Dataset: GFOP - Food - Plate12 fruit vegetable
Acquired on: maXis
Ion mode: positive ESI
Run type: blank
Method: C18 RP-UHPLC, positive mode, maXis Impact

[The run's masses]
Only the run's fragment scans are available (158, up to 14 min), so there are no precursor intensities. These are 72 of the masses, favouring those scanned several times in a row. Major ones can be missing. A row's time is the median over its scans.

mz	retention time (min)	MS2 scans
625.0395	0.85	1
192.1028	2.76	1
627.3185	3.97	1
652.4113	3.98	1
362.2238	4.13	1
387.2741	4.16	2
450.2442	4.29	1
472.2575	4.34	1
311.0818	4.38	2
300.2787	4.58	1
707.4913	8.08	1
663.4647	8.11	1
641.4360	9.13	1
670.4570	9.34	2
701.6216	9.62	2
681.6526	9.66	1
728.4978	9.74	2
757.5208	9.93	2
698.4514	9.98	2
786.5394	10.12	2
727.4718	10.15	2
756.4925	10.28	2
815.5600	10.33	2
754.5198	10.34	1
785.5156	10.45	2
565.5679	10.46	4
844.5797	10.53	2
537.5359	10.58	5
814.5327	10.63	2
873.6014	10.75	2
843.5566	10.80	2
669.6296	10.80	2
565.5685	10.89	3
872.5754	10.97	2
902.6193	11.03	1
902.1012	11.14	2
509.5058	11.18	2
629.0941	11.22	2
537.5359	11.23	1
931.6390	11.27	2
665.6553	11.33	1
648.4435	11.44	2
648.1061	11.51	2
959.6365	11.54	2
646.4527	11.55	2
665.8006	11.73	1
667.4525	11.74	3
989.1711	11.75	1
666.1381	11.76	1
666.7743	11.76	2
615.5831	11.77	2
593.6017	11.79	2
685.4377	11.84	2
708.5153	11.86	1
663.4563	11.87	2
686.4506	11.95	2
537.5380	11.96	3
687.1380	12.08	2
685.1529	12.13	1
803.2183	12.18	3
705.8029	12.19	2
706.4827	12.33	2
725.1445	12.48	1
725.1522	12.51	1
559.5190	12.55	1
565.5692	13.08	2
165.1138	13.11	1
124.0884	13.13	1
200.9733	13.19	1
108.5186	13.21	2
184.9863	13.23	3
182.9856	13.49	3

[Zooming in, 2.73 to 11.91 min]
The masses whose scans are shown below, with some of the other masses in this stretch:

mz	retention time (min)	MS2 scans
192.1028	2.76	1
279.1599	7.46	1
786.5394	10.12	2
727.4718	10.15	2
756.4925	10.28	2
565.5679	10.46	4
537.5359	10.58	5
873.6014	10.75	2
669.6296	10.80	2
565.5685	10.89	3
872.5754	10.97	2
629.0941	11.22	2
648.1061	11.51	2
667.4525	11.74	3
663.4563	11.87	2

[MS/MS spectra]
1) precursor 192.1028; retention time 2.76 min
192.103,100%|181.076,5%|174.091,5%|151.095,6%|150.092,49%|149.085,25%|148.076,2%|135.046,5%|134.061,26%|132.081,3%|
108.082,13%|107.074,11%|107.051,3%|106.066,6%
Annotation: Neutral losses: H2O to 174.091, C2H2O to 150.092. By mass alone: 150.092 C9H12NO+, 132.081 C9H10N+, 106.066 C7H8N+.

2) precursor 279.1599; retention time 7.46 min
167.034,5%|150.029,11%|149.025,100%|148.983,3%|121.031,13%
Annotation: Ion C16H23O4+, likely [M+H]+ of C16H22O4; structure open. Much of the strong signal is not assigned to this ion.

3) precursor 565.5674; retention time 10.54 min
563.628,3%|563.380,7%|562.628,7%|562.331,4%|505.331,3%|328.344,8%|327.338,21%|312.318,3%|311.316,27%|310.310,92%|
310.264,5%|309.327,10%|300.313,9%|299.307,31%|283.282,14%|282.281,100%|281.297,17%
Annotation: Tentatively N-[2-(hexadecanoylamino)ethyl]octadecanamide, CCCCCCCCCCCCCCCCCC(=O)NCCNC(=O)CCCCCCCCCCCCCCC or a related isomer (C36H72N2O2, [M+H]+). (p = 0.52). Likely class: Fatty Acyls.
Possible structures for C36H72N2O2 [M+H]+ (probability):
  0.42 N-[2-(hexadecanoylamino)ethyl]octadecanamide, CCCCCCCCCCCCCCCCCC(=O)NCCNC(=O)CCCCCCCCCCCCCCC
  0.58 other
Peaks:
  281.297: C18H37N2+
  282.281: C18H36NO+
  299.307: C18H39N2O+
  309.327: C20H41N2+
  310.310: C20H40NO+
  327.338: C20H43N2O+

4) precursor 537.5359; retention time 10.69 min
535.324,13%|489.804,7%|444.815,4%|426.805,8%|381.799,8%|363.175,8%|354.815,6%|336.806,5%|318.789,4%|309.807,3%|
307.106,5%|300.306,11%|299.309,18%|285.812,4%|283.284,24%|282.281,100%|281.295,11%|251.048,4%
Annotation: Composition C34H69N2O2+; not identified further. This scan alone may not settle the call.

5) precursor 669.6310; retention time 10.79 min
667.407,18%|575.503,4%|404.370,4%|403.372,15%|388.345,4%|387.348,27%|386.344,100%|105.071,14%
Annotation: Tentatively CCCCCCCCCCCCCCCCCC(=O)NCc1cccc(CNC(=O)CCCCCCCCCCCCCCCCC)c1 or a related isomer (C44H80N2O2, [M+H]+). (p = 0.58).
Peaks:
  386.344: C26H44NO+

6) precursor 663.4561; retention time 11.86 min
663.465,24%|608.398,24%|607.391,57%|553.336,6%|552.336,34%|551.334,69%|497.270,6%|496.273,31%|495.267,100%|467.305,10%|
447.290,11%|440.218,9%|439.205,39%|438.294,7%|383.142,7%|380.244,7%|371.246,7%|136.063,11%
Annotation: [M+H]+ of C42H63O4P, probably Tris(2,4-di-tert-butylphenyl)phosphate, CC(C)(C)c1ccc(OP(=O)(Oc2ccc(C(C)(C)C)cc2C(C)(C)C)Oc2ccc(C(C)(C)C)cc2C(C)(C)C)c(C(C)(C)C)c1. (p = 0.81). Likely class: Organic phosphoric acids and derivatives.
Possible structures for C42H63O4P [M+H]+ (probability):
  0.81 Tris(2,4-di-tert-butylphenyl)phosphate, CC(C)(C)c1ccc(OP(=O)(Oc2ccc(C(C)(C)C)cc2C(C)(C)C)Oc2ccc(C(C)(C)C)cc2C(C)(C)C)c(C(C)(C)C)c1
  0.19 other
Peaks:
  383.142: C22H24O4P+
  439.205: C26H32O4P+
  495.267: C30H40O4P+ (C12H24 lost)
  607.391: C38H56O4P+ (C4H8 lost)
  608.398: C38H57O4P+•

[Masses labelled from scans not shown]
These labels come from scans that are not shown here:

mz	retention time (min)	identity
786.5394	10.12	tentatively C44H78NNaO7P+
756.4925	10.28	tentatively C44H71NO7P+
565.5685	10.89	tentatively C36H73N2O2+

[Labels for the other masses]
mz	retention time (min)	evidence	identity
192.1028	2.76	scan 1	unknown
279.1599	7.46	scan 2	probably C16H22O4 [M+H]+ (the spectrum may be mixed)
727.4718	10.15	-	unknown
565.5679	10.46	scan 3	tentatively N-[2-(hexadecanoylamino)ethyl]octadecanamide or an isomer, C36H72N2O2 [M+H]+, usually a lab contaminant
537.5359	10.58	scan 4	probably C34H69N2O2+
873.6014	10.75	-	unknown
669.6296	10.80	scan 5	tentatively CCCCCCCCCCCCCCCCCC(=O)NCc1cccc(CNC(=O)CCCCCCCCCCCCCCCCC)c1 or an isomer, C44H80N2O2 [M+H]+, usually a lab contaminant
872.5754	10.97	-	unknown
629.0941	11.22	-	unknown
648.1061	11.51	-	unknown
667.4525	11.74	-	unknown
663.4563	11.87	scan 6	likely Tris(2,4-di-tert-butylphenyl)phosphate, C42H63O4P [M+H]+, usually a lab contaminant